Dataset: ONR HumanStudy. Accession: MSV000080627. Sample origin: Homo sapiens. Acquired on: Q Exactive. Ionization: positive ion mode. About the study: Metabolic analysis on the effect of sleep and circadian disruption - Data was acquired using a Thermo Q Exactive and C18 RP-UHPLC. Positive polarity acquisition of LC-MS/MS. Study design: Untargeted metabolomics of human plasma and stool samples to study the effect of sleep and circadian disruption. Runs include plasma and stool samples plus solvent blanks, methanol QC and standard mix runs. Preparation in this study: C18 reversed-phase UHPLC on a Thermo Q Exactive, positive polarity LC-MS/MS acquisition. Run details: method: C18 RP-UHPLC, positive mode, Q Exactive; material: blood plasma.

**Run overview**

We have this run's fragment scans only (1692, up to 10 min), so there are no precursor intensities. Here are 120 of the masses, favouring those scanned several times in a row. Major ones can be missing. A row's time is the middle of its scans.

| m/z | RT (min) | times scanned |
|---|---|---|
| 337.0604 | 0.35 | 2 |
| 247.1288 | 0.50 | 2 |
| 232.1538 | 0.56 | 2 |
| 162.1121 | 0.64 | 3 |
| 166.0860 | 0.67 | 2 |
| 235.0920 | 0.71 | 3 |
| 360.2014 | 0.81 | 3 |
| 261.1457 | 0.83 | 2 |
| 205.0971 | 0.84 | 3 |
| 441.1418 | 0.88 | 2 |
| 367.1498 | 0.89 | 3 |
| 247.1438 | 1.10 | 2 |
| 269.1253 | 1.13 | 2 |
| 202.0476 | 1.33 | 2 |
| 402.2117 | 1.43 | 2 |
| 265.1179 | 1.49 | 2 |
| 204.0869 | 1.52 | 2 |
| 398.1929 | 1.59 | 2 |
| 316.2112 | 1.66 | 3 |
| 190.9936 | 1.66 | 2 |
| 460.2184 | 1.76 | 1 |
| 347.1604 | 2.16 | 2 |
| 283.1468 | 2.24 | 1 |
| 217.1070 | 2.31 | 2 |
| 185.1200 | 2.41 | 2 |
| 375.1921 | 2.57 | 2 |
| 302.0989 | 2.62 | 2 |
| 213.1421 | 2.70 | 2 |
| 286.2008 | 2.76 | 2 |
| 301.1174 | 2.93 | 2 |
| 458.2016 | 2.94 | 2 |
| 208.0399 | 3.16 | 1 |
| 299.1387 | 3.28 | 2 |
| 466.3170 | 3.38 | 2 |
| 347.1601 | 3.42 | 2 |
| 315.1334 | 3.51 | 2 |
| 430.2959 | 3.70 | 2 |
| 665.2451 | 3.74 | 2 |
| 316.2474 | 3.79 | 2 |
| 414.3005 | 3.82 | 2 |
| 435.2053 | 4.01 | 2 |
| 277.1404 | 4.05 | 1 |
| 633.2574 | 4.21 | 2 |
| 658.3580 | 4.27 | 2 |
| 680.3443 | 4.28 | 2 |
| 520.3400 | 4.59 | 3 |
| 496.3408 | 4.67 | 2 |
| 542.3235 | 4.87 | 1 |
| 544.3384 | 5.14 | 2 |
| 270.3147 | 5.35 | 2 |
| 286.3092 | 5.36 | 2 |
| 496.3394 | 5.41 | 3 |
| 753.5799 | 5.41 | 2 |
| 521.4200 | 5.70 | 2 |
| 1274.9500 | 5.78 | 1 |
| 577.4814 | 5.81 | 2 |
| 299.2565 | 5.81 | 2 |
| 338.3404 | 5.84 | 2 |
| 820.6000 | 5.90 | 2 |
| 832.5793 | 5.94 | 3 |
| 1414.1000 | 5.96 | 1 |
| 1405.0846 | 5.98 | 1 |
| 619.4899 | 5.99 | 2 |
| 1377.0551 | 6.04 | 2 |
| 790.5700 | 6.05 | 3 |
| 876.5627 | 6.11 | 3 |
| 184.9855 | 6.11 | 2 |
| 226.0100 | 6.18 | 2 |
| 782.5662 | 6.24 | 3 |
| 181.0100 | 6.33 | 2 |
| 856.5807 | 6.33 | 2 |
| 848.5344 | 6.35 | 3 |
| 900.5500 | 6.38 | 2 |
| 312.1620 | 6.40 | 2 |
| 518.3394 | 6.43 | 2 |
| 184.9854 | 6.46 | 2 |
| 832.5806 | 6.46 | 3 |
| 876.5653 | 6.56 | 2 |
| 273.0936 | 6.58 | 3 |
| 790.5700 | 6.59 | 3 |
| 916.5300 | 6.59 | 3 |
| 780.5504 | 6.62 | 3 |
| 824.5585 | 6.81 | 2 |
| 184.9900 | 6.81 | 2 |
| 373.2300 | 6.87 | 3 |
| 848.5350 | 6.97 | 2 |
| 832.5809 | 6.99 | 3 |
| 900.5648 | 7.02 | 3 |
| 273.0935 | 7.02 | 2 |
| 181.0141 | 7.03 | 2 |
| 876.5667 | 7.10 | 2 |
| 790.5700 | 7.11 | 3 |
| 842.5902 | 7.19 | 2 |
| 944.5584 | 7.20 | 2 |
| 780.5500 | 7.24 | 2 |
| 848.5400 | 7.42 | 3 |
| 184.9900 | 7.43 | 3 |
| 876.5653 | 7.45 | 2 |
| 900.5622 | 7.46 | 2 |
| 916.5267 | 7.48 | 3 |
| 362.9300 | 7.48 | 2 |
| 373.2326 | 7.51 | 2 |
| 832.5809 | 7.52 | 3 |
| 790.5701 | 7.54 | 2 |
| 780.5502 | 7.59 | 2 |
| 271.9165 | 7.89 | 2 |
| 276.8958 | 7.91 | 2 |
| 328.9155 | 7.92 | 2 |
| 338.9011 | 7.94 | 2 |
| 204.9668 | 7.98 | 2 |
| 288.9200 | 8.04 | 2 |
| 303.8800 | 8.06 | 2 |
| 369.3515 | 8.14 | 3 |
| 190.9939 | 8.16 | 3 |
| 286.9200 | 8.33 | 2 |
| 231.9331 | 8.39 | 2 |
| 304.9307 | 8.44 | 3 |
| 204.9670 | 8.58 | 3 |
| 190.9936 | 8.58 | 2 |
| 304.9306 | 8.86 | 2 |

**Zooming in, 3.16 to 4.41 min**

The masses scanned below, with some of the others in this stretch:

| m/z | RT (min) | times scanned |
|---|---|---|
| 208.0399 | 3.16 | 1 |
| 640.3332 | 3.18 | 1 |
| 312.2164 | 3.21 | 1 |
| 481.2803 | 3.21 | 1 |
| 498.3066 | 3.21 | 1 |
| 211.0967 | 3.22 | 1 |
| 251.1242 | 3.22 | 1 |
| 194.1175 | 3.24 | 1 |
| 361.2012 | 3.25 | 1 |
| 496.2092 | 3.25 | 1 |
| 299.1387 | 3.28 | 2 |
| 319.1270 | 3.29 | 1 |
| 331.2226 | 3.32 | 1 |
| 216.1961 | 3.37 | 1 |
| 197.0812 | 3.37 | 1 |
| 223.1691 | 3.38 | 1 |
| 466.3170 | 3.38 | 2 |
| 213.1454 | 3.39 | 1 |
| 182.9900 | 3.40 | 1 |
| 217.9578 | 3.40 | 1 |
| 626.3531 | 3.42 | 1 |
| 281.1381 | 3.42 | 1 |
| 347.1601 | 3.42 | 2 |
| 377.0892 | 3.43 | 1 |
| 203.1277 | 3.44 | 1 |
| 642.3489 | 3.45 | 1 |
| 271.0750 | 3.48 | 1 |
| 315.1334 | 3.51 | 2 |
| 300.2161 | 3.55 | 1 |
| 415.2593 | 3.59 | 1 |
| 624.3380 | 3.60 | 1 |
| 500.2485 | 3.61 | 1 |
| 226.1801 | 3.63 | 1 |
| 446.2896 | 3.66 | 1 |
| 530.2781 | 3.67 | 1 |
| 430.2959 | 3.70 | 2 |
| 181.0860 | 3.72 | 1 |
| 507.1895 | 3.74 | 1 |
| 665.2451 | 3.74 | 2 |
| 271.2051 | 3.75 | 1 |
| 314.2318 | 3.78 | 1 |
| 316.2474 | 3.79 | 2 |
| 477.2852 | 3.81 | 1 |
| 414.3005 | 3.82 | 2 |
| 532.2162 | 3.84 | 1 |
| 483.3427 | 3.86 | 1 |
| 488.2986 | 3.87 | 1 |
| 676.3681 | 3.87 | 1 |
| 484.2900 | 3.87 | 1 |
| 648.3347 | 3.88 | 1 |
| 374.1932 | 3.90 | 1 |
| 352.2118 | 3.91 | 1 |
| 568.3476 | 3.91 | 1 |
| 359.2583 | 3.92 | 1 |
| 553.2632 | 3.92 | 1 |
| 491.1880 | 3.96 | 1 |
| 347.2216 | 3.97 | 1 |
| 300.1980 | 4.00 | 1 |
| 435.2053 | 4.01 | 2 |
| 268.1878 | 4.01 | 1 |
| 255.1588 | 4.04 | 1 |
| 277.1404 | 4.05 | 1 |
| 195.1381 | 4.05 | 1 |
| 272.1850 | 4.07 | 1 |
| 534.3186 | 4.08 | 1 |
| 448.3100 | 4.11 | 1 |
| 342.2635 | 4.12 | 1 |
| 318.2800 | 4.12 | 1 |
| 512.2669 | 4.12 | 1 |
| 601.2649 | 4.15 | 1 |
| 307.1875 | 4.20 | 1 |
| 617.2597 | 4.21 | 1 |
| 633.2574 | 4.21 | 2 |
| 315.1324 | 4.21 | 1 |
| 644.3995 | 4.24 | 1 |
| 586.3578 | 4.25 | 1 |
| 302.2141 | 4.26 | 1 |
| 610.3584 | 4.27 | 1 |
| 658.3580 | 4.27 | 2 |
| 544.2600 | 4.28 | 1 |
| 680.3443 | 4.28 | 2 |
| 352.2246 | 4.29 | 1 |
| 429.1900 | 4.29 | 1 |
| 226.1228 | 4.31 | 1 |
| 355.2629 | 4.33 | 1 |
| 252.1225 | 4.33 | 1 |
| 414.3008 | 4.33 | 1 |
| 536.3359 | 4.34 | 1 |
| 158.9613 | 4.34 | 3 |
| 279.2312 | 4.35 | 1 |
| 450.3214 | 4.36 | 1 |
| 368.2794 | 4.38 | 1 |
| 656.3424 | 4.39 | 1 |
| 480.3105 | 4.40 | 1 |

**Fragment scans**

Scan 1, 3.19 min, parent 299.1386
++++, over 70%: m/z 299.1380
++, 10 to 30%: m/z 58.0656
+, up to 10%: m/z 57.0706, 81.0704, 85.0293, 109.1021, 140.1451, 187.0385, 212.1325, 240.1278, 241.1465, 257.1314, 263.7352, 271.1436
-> Tentative composition C17H19N2O3+. A better scan would help confirm this. Estimated probability 0.65.
Assigned peaks: 299.1380 = C17H19N2O3+ precursor; 271.1436 = C16H19N2O2+ loss of CO; 187.0385 = C11H7O3+; 109.1021 = C8H13+; 85.0293 = C4H5O2+; 81.0704 = C6H9+; 58.0656 = C3H8N+; 57.0706 = C4H9+

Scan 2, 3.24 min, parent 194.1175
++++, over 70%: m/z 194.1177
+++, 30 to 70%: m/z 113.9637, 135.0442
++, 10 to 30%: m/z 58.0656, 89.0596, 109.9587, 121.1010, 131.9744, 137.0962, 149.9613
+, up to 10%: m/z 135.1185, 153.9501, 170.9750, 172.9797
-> Tentative composition C11H16NO2+.

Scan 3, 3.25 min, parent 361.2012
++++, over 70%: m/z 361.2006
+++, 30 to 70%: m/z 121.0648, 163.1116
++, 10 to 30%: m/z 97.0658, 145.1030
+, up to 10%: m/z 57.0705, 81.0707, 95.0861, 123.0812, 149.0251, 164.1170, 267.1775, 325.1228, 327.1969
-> [M+H]+ of C21H28O5; best candidate, uncertain: Cortisone, CC12CCC(=O)C=C1CCC1C2C(=O)CC2(C)C1CCC2(O)C(=O)CO. Estimated probability 0.55.
Assigned peaks: 361.2006 = C21H29O5+ precursor; 163.1116 = C11H15O+; 123.0812 = C8H11O+; 121.0648 = C8H9O+; 95.0861 = C7H11+; 81.0707 = C6H9+; 57.0705 = C4H9+
Possible structures for C21H28O5 [M+H]+ (probability): Cortisone, CC12CCC(=O)C=C1CCC1C2C(=O)CC2(C)C1CCC2(O)C(=O)CO (55%); aldosterone hemiacetal, CC12CCC(=O)C=C1CCC1C2C2CC3(C(O)O2)C(C(=O)CO)CCC13 (7%); Cinerin ii, CC=CCC1=C(C)C(OC(=O)C2C(C=C(C)C(=O)OC)C2(C)C)CC1=O (4%); CC12CCC(=O)C=C1CCC1C2C(=O)CC2(CO)C(C(=O)CO)CCC12 (in silico) (3%); not listed (31%)

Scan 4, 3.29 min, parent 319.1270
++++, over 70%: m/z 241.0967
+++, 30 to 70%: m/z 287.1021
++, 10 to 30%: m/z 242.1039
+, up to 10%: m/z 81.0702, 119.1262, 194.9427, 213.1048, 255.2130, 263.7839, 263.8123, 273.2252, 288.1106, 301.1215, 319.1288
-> Likely formula C16H18N2O5 ([M+H]+, ion C16H19N2O5+). Estimated probability 0.85.
Assigned peaks: 319.1288 = C16H19N2O5+ precursor; 287.1021 = C15H15N2O4+ loss of CH4O; 242.1039 = C14H14N2O2+•; 241.0967 = C14H13N2O2+ loss of C2H6O3; 81.0702 = C6H9+

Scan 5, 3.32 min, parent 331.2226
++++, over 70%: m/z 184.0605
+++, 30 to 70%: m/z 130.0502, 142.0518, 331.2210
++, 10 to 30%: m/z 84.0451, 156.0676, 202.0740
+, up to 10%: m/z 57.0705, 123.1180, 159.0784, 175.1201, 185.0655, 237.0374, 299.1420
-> Likely formula C16H30N2O5 ([M+H]+, ion C16H31N2O5+). Estimated probability 0.91.
Assigned peaks: 331.2210 = C16H31N2O5+ precursor; 156.0676 = C10H8N2+•; 142.0518 = C9H6N2+•; 130.0502 = C5H8NO3+; 84.0451 = C4H6NO+; 57.0705 = C4H9+
Possible structures for C16H30N2O5 [M+H]+ (probability): CCCCC(CC)COC(=O)CCNC(CCC(N)=O)C(=O)O (in silico) (10%); CCCCCCCCOC(=O)CCNC(CCC(N)=O)C(=O)O (in silico) (3%); not listed (87%)

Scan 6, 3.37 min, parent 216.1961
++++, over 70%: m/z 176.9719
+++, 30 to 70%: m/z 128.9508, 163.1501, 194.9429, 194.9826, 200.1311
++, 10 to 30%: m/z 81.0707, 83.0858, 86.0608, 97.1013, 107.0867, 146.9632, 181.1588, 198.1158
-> The ion is C12H26NO2+. Some main peaks are unassigned, so the spectrum may be mixed.

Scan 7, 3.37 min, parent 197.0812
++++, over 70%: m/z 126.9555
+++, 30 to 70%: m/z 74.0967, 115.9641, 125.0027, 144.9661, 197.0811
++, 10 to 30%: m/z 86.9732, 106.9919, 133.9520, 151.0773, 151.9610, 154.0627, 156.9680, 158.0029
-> Likely calcium adduct ion: CaC5H16N3ONa+. Estimated probability 0.65.

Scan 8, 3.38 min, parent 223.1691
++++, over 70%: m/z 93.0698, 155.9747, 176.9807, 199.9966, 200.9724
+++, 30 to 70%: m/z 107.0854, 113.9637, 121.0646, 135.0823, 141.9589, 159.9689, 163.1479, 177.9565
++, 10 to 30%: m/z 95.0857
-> The ion is C14H23O2+. Some main peaks are unassigned, so the spectrum may be mixed.

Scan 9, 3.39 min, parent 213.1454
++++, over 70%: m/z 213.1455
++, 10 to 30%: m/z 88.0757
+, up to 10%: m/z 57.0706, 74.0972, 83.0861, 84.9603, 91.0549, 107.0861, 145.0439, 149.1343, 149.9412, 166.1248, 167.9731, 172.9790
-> Tentative composition C10H22NaO3+. Another ion of the same compound would help confirm this.

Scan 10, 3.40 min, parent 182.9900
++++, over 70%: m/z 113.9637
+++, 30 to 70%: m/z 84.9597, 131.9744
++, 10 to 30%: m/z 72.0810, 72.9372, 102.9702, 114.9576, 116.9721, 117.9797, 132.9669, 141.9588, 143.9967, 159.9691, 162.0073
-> Likely inorganic or metal-containing ion. Estimated probability 0.80.

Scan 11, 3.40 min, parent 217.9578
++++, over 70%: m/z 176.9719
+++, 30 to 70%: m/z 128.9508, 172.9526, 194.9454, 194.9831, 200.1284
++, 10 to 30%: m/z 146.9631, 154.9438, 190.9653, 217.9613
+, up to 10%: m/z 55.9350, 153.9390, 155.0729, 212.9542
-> Likely inorganic or metal-containing ion. Estimated probability 0.80.

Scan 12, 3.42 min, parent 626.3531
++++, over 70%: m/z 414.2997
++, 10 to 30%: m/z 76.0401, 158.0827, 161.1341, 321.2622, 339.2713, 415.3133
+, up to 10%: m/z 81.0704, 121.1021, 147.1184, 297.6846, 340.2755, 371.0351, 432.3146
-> Tentatively Glycochenodeoxycholic acid 3-glucuronide, CC(CCC(=O)NCC(=O)O)C1CCC2C3C(O)CC4CC(OC5OC(C(=O)O)C(O)C(O)C5O)CCC4(C)C3CCC12C or a related isomer (C32H51NO11, [M+H]+). Estimated probability 0.52. Class: Steroids and steroid derivatives.
Assigned peaks: 414.2997 = C26H40NO3+; 321.2622 = C17H37O5+; 121.1021 = C9H13+; 81.0704 = C6H9+; 76.0401 = C2H6NO2+
Possible structures for C32H51NO11 [M+H]+ (probability): Glycochenodeoxycholic acid 3-glucuronide, CC(CCC(=O)NCC(=O)O)C1CCC2C3C(O)CC4CC(OC5OC(C(=O)O)C(O)C(O)C5O)CCC4(C)C3CCC12C (21%); not listed (79%)

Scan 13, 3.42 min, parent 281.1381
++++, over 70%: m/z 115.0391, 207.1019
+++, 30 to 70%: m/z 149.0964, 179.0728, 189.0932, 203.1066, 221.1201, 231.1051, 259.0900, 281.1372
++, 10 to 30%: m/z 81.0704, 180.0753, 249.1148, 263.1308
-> Tentative composition C15H21O5+. Estimated probability 0.89.
Assigned peaks: 281.1372 = C15H21O5+ precursor; 207.1019 = C12H15O3+ loss of C3H6O2; 203.1066 = C13H15O2+ loss of C2H6O3; 149.0964 = C10H13O+; 115.0391 = C5H7O3+; 81.0704 = C6H9+

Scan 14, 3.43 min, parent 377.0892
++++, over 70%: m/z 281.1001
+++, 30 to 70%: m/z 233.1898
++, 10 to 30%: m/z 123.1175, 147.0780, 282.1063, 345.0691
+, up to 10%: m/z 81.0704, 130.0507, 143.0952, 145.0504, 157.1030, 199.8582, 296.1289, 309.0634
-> Likely formula C14H18N4O5S ([M+Na]+, ion C14H18N4NaO5S+). Another ion of the same compound would help confirm this. Estimated probability 0.90.
Assigned peaks: 281.1001 = C13H14N4NaO2+ loss of CH4O3S; 147.0780 = C8H12NaO+; 130.0507 = C5H8NO3+; 123.1175 = C9H15+; 81.0704 = C6H9+

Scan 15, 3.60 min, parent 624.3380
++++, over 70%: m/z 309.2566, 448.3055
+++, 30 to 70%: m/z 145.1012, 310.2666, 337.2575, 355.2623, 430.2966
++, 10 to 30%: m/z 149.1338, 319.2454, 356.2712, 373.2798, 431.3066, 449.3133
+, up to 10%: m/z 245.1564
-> Likely formula C32H49NO11 ([M+H]+, ion C32H50NO11+). Estimated probability 0.92. Class: Steroids and steroid derivatives.
Assigned peaks: 448.3055 = C26H42NO5+; 430.2966 = C26H40NO4+; 356.2712 = C24H36O2+•; 355.2623 = C24H35O2+; 337.2575 = C17H37O6+; 310.2666 = C23H34+•; 309.2566 = C23H33+; 145.1012 = C11H13+

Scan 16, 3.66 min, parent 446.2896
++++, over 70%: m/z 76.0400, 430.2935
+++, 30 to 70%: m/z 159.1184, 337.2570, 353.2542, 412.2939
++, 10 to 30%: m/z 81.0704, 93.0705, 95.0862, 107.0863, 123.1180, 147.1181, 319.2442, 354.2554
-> Tentative composition C26H40NO5+.

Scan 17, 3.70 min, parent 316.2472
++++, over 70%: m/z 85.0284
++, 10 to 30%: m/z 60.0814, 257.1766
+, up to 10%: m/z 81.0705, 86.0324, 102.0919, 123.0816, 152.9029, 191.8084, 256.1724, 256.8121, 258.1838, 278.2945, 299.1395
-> acylcarnitine; CAR 10:0; C17H33NO4; [M+H]+. Branching and the place of the chain on the backbone are not determined.
Assigned peaks: 85.0284 = C4H5O2+; 81.0705 = C6H9+; 60.0814 = C3H10N+

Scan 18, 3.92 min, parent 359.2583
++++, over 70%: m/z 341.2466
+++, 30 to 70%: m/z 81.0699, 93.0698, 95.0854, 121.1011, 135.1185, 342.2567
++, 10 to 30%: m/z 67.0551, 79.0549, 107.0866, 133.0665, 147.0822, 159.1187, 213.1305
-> The ion is C23H35O3+. Estimated probability 1.00.
Assigned peaks: 342.2567 = C23H34O2+•; 341.2466 = C23H33O2+ loss of H2O; 121.1011 = C9H13+; 95.0854 = C7H11+; 93.0698 = C7H9+; 81.0699 = C6H9+; 79.0549 = C6H7+; 67.0551 = C5H7+

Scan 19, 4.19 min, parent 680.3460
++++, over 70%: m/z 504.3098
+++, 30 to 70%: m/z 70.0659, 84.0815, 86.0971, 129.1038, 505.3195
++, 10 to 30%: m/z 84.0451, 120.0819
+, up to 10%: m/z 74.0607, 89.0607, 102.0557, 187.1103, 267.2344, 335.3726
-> By mass alone: 102.0557 C4H8NO2+, 86.0971 C5H12N+, 84.0815 C5H10N+, 84.0451 C4H6NO+, 74.0607 C3H8NO+, 70.0659 C4H8N+. Often a marker: 86.0971 (leucine or isoleucine immonium), 84.0815 (lysine or pipecolate immonium), 70.0659 (proline immonium); isomers are possible.

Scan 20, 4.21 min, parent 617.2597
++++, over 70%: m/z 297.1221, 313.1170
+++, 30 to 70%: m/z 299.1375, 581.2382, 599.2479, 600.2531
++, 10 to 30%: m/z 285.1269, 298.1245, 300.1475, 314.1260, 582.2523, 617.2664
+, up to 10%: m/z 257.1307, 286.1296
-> C32H40F2N2O6P+ fits the precursor's mass; [M+H]+ of C32H39F2N2O6P. Structure not assigned.
Assigned peaks: 600.2531 = C32H39F2N2O5P+•; 599.2479 = C32H38F2N2O5P+ loss of H2O; 581.2382 = C32H36F2N2O4P+ loss of 2 H2O

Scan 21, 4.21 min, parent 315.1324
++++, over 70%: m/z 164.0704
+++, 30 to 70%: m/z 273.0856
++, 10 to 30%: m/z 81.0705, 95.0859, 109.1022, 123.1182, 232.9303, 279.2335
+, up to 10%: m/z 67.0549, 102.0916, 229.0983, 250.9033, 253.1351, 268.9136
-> Tentative composition C17H19N2O4+. A better scan would help confirm this. Estimated probability 0.76.
Assigned peaks: 273.0856 = C14H13N2O4+ loss of C3H6; 229.0983 = C13H13N2O2+ loss of C4H6O2; 164.0704 = C9H10NO2+; 102.0916 = C5H12NO+; 95.0859 = C7H11+; 81.0705 = C6H9+; 67.0549 = C5H7+

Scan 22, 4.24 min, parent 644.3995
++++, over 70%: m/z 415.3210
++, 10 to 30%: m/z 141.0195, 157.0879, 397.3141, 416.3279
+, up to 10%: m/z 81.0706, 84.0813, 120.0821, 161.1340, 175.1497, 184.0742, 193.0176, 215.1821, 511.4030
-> Tentative composition C33H58NO11+. Another ion of the same compound would help confirm this. Estimated probability 0.64.
Assigned peaks: 416.3279 = C27H44O3+•; 415.3210 = C27H43O3+; 157.0879 = C11H11N+•; 81.0706 = C6H9+

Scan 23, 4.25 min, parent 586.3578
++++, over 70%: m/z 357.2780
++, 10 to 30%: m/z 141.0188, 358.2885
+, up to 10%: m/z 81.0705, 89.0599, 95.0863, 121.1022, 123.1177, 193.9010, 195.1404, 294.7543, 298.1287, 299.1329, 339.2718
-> Tentatively chenodeoxycholoyl-24-O-(beta-glucuronate), CC(CCC(=O)OC1OC(C(=O)O)C(O)C(O)C1O)C1CCC2C3C(O)CC4CC(O)CCC4(C)C3CCC12C or a related isomer (C30H48O10, [M+NH4]+). Estimated probability 0.52. Class: Steroids and steroid derivatives.
Assigned peaks: 358.2885 = C24H38O2+•; 357.2780 = C24H37O2+; 299.1329 = C11H23O9+; 298.1287 = C14H20NO6+; 141.0188 = C6H5O4+; 123.1177 = C9H15+; 95.0863 = C7H11+; 89.0599 = C4H9O2+; 81.0705 = C6H9+
Possible structures for C30H48O10 [M+NH4]+ (probability): chenodeoxycholoyl-24-O-(beta-glucuronate), CC(CCC(=O)OC1OC(C(=O)O)C(O)C(O)C1O)C1CCC2C3C(O)CC4CC(O)CCC4(C)C3CCC12C (24%); hyodeoxycholate 6-O-(beta-glucuronate), CC(CCC(=O)O)C1CCC2C3CC(OC4OC(C(=O)O)C(O)C(O)C4O)C4CC(O)CCC4(C)C3CCC12C (9%); CC(CCC(=O)O)C1CCC2C3C(O)CC4CC(OC5OC(C(=O)O)C(O)C(O)C5O)CCC4(C)C3CCC12C (7%); deoxycholic acid 3-glucuronide, CC(CCC(=O)O)C1CCC2C3CCC4CC(OC5OC(C(=O)O)C(O)C(O)C5O)CCC4(C)C3CC(O)C12C (5%); deoxycholoyl-24-O-(beta-glucuronate), CC(CCC(=O)OC1OC(C(=O)O)C(O)C(O)C1O)C1CCC2C3CCC4CC(O)CCC4(C)C3CC(O)C12C (4%); not listed (51%)

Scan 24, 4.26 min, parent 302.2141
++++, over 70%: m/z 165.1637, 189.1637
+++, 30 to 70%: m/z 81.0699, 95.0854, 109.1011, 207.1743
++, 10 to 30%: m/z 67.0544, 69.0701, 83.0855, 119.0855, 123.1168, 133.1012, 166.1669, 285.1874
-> Tentative composition C16H32NO2S+. Estimated probability 0.81.
Assigned peaks: 285.1874 = C16H29O2S+ loss of NH3; 207.1743 = C14H23O+; 189.1637 = C14H21+; 165.1637 = C12H21+; 133.1012 = C10H13+; 123.1168 = C9H15+; 119.0855 = C9H11+; 109.1011 = C8H13+; 95.0854 = C7H11+; 83.0855 = C6H11+; 81.0699 = C6H9+; 69.0701 = C5H9+; 67.0544 = C5H7+

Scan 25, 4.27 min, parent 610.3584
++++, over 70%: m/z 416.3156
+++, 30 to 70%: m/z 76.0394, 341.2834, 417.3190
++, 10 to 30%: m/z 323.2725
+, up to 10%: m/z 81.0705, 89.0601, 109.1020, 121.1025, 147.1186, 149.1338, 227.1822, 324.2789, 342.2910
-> Tentatively CC(CCC(=O)NCC(=O)O)C1CCC2C3CCC4CC(OC5OC(C(=O)O)C(O)C(O)C5O)CCC4(C)C3CCC12C or a related isomer (C32H51NO10, [M+H]+). Estimated probability 0.52.
Assigned peaks: 416.3156 = C26H42NO3+; 341.2834 = C24H37O+; 323.2725 = C24H35+; 109.1020 = C8H13+; 89.0601 = C4H9O2+; 81.0705 = C6H9+; 76.0394 = C2H6NO2+
Possible structures for C32H51NO10 [M+H]+ (probability): CC(CCC(=O)NCC(=O)O)C1CCC2C3CCC4CC(OC5OC(C(=O)O)C(O)C(O)C5O)CCC4(C)C3CCC12C (33%); CC(CCC(=O)NCC(=O)O)C1CCC2C3CCC4CC(OC(=O)C(O)C(O)C(O)C(O)C=O)CCC4(C)C3CCC12C (in silico) (4%); not listed (63%)

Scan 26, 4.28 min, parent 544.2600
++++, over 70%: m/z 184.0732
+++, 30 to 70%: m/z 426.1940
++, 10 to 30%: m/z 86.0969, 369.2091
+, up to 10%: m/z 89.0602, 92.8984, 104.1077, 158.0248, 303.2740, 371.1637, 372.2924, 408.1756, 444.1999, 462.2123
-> By mass alone: 104.1077 C5H14NO+, 89.0602 C4H9O2+, 86.0969 C5H12N+.

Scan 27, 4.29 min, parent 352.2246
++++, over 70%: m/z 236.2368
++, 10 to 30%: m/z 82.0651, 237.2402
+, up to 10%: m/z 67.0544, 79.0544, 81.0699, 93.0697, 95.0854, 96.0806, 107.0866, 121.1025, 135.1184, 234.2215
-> The ion is C16H35NO5P+.

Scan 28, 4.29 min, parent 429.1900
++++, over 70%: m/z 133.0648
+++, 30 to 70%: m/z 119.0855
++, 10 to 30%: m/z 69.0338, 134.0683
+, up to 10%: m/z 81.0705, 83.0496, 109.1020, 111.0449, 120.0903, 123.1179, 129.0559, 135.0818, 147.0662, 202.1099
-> Tentative composition C24H29O7+. Estimated probability 0.88.
Assigned peaks: 133.0648 = C9H9O+; 119.0855 = C9H11+; 69.0338 = C4H5O+

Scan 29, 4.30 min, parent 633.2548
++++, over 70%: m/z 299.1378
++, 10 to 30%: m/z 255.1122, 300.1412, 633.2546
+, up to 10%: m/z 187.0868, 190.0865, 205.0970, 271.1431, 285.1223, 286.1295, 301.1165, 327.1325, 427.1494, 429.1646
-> Tentative composition C33H37N4O9+. Estimated probability 0.66.
Assigned peaks: 633.2546 = C33H37N4O9+ precursor; 429.1646 = C22H25N2O7+; 427.1494 = C22H23N2O7+; 327.1325 = C18H19N2O4+; 301.1165 = C16H17N2O4+; 299.1378 = C17H19N2O3+; 286.1295 = C13H20NO6+; 285.1223 = C16H17N2O3+; 271.1431 = C16H19N2O2+; 255.1122 = C15H15N2O2+; 205.0970 = C11H13N2O2+; 190.0865 = C11H12NO2+

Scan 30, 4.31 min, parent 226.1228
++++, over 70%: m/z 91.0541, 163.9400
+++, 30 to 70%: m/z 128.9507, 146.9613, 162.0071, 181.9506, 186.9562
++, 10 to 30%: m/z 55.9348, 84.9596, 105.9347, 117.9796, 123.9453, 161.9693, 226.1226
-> Tentative composition C15H16NO+. Some main peaks are unassigned, so the spectrum may be mixed.

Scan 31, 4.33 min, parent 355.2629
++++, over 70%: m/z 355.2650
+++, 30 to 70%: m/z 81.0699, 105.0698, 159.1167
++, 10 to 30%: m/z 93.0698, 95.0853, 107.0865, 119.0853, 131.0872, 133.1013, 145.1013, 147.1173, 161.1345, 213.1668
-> The ion is C24H35O2+. Estimated probability 1.00.
Assigned peaks: 355.2650 = C24H35O2+ precursor; 159.1167 = C12H15+; 147.1173 = C11H15+; 145.1013 = C11H13+; 133.1013 = C10H13+; 119.0853 = C9H11+; 105.0698 = C8H9+; 95.0853 = C7H11+; 93.0698 = C7H9+; 81.0699 = C6H9+

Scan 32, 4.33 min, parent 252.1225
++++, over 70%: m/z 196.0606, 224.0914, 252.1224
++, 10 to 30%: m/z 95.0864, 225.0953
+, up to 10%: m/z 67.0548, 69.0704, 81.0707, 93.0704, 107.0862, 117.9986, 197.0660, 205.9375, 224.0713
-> [M+H]+ of C13H17NO4; best candidate, uncertain: CCOC(=O)c1cc(C(=O)OCC)c(C)nc1C. Estimated probability 0.68. Class: Pyridines and derivatives.
Assigned peaks: 252.1224 = C13H18NO4+ precursor; 224.0914 = C11H14NO4+ loss of C2H4; 196.0606 = C9H10NO4+ loss of C4H8; 107.0862 = C8H11+; 95.0864 = C7H11+; 93.0704 = C7H9+; 81.0707 = C6H9+; 69.0704 = C5H9+; 67.0548 = C5H7+
Possible structures for C13H17NO4 [M+H]+ (probability): CCOC(=O)c1cc(C(=O)OCC)c(C)nc1C (68%); diethyl 2-ethylpyridine-3,5-dicarboxylate, CCOC(=O)c1cnc(CC)c(C(=O)OCC)c1 (8%); not listed (24%)

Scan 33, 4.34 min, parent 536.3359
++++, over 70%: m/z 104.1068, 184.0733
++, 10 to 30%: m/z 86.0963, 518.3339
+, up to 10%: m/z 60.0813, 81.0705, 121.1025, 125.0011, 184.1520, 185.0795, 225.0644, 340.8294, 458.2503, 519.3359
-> A weak lead: LPC 18:2;O, C26H50NO8P, [M+H]+. Estimated probability 0.94.
Assigned peaks: 184.0733 = C5H15NO4P+; 104.1068 = C5H14NO+; 86.0963 = C5H12N+

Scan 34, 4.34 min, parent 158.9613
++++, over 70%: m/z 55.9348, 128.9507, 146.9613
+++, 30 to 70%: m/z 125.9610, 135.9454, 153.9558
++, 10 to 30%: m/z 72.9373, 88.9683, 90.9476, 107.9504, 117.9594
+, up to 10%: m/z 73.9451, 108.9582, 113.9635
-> Likely salt cluster ion. Estimated probability 0.80.

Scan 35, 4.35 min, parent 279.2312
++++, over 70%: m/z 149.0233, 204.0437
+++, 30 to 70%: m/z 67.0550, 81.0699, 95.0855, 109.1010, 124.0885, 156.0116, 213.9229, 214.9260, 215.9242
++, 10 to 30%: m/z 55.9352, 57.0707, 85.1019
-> Tentative composition C18H31O2+.

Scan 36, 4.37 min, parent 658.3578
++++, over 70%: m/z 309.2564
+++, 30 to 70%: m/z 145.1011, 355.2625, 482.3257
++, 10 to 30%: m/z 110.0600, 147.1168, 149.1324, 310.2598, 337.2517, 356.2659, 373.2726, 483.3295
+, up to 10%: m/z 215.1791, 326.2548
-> Likely formula C36H51NO10 ([M+H]+, ion C36H52NO10+). Estimated probability 0.78.
Assigned peaks: 482.3257 = C30H44NO4+; 373.2726 = C24H37O3+; 355.2625 = C24H35O2+; 337.2517 = C24H33O+; 309.2564 = C23H33+; 215.1791 = C16H23+; 149.1324 = C11H17+; 147.1168 = C11H15+; 145.1011 = C11H13+; 110.0600 = C6H8NO+
Possible structures for C36H51NO10 [M+H]+ (probability): CC(CCC(=O)Nc1ccc(OC2OC(C(=O)O)C(O)C(O)C2O)cc1)C1CCC2C3CCC4CC(O)CCC4(C)C3CC(=O)C12C (in silico) (17%); not listed (83%)

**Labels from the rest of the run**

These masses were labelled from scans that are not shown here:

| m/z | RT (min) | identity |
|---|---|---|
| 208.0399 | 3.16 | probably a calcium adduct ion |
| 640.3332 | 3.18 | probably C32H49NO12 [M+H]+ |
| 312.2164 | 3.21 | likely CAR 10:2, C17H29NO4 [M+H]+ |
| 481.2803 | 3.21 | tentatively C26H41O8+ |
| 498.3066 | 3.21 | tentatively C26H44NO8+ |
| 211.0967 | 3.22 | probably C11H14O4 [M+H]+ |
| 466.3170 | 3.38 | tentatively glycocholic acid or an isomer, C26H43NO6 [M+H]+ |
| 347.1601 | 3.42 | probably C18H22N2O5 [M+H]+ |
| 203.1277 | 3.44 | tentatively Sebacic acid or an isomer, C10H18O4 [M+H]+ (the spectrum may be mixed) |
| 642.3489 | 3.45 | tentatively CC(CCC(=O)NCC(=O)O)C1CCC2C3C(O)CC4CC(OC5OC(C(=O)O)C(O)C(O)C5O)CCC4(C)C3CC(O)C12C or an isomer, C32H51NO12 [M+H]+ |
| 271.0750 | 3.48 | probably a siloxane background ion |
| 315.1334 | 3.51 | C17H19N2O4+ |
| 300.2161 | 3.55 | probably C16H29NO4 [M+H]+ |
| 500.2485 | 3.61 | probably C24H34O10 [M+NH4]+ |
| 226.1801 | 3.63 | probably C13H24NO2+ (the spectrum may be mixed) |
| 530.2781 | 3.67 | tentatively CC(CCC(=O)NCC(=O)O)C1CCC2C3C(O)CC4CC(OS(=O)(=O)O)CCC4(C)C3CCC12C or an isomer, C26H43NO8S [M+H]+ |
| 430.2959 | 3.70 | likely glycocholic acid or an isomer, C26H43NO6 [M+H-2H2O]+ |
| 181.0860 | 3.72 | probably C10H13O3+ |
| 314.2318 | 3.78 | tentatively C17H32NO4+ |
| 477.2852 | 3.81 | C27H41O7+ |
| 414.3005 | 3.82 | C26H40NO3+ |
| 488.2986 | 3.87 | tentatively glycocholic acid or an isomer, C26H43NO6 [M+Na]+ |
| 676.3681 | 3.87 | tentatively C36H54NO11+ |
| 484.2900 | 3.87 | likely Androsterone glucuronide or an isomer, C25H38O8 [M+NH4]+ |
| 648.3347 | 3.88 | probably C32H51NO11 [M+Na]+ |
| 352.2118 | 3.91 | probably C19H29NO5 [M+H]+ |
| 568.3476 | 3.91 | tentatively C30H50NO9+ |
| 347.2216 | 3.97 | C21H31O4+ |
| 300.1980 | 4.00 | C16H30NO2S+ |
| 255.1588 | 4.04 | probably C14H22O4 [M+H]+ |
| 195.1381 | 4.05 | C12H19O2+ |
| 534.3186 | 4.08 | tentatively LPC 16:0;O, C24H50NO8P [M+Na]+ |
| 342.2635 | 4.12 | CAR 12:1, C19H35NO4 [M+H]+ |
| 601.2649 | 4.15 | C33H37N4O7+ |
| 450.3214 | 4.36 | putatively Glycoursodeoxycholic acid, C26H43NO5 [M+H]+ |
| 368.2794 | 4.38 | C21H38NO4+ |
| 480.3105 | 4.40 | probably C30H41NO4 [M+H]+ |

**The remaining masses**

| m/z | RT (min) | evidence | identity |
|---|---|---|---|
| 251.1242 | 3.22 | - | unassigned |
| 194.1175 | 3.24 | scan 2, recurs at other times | tentatively C11H16NO2+ (perhaps background, or a peak's tail) |
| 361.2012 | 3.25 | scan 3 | tentatively Cortisone, C21H28O5 [M+H]+ |
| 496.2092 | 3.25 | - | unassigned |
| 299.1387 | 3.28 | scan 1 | tentatively C17H19N2O3+ |
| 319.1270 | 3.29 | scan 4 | probably C16H18N2O5 [M+H]+ |
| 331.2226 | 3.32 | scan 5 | probably C16H30N2O5 [M+H]+ |
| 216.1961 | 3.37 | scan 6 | probably C12H26NO2+ (the spectrum may be mixed) |
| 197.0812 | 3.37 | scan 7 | probably a calcium adduct ion |
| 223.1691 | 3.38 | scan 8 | probably C14H23O2+ (the spectrum may be mixed) |
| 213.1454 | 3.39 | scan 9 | tentatively C10H22NaO3+ |
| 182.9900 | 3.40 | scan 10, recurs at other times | probably an inorganic or metal-containing ion (perhaps background, or a peak's tail) |
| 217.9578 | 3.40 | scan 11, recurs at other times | probably an inorganic or metal-containing ion (perhaps background, or a peak's tail) |
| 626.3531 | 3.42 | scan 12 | tentatively Glycochenodeoxycholic acid 3-glucuronide or an isomer, C32H51NO11 [M+H]+ |
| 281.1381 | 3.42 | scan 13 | tentatively C15H21O5+ |
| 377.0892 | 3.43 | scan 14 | probably C14H18N4O5S [M+Na]+ |
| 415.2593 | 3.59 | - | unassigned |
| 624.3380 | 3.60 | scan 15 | probably C32H49NO11 [M+H]+ |
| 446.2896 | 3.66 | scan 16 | tentatively C26H40NO5+ |
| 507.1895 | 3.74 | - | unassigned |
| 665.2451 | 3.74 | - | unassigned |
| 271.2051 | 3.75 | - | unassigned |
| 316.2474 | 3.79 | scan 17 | CAR 10:0, C17H33NO4 [M+H]+ |
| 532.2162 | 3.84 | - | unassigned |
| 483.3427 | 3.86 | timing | probably [M+NH4]+ of the molecule that gives 488.2986 (tentatively glycocholic acid or an isomer) |
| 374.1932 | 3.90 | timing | probably [M+Na]+ of the molecule that gives 352.2118 (C19H29NO5) |
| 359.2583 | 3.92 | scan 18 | C23H35O3+ |
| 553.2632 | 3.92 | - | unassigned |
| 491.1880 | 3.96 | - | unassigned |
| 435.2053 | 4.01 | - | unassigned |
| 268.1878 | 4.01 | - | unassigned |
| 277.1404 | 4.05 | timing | probably [M+Na]+ of the molecule that gives 255.1588 (C14H22O4) |
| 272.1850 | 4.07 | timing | probably [M+NH4]+ of the molecule that gives 255.1588 (C14H22O4) |
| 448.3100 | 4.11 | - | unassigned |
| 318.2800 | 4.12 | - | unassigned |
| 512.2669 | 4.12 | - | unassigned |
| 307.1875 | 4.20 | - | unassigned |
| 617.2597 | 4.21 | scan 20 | probably C32H39F2N2O6P [M+H]+ |
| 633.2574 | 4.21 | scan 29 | tentatively C33H37N4O9+ |
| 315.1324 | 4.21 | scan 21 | tentatively C17H19N2O4+ |
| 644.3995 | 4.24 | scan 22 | tentatively C33H58NO11+ |
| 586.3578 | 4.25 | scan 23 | tentatively chenodeoxycholoyl-24-O-(beta-glucuronate) or an isomer, C30H48O10 [M+NH4]+ |
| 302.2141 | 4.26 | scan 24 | tentatively C16H32NO2S+ |
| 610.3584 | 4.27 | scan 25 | tentatively CC(CCC(=O)NCC(=O)O)C1CCC2C3CCC4CC(OC5OC(C(=O)O)C(O)C(O)C5O)CCC4(C)C3CCC12C or an isomer, C32H51NO10 [M+H]+ |
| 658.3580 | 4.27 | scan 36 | probably C36H51NO10 [M+H]+ |
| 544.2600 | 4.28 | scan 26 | unassigned |
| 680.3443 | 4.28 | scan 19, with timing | probably [M+Na]+ of the molecule that gives 658.3580 (C36H51NO10) |
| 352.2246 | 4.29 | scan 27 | probably C16H35NO5P+ |
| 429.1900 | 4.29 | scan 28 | tentatively C24H29O7+ |
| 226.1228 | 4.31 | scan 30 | tentatively C15H16NO+ (the spectrum may be mixed) |
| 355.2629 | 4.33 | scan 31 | C24H35O2+ |
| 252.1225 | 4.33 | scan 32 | tentatively CCOC(=O)c1cc(C(=O)OCC)c(C)nc1C, C13H17NO4 [M+H]+ |
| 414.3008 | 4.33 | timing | probably [M+H-2H2O]+ of the molecule that gives 450.3214 (putatively Glycoursodeoxycholic acid) |
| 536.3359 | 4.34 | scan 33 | tentatively LPC 18:2;O, C26H50NO8P [M+H]+ |
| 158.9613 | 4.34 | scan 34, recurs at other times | probably a salt cluster ion (perhaps background, or a peak's tail) |
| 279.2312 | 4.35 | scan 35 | tentatively C18H31O2+ |
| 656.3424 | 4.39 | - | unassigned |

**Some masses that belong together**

- At 3.87 min, 2 masses probably come from one molecule, tentatively glycocholic acid or an isomer (C26H43NO6): 488.2986 [M+Na]+ and 483.3427 [M+NH4]+.
- At 3.91 min, 2 masses probably come from one molecule, C19H29NO5: 352.2118 [M+H]+ and 374.1932 [M+Na]+.
- At 4.04 min, 3 masses probably come from one molecule, C14H22O4: 255.1588 [M+H]+, 277.1404 [M+Na]+ and 272.1850 [M+NH4]+.
- At 4.27 min, 2 masses probably come from one molecule, C36H51NO10: 658.3580 [M+H]+ and 680.3443 [M+Na]+.
- At 4.36 min, 2 masses probably come from one molecule, putatively Glycoursodeoxycholic acid (C26H43NO5): 450.3214 [M+H]+ and 414.3008 [M+H-2H2O]+.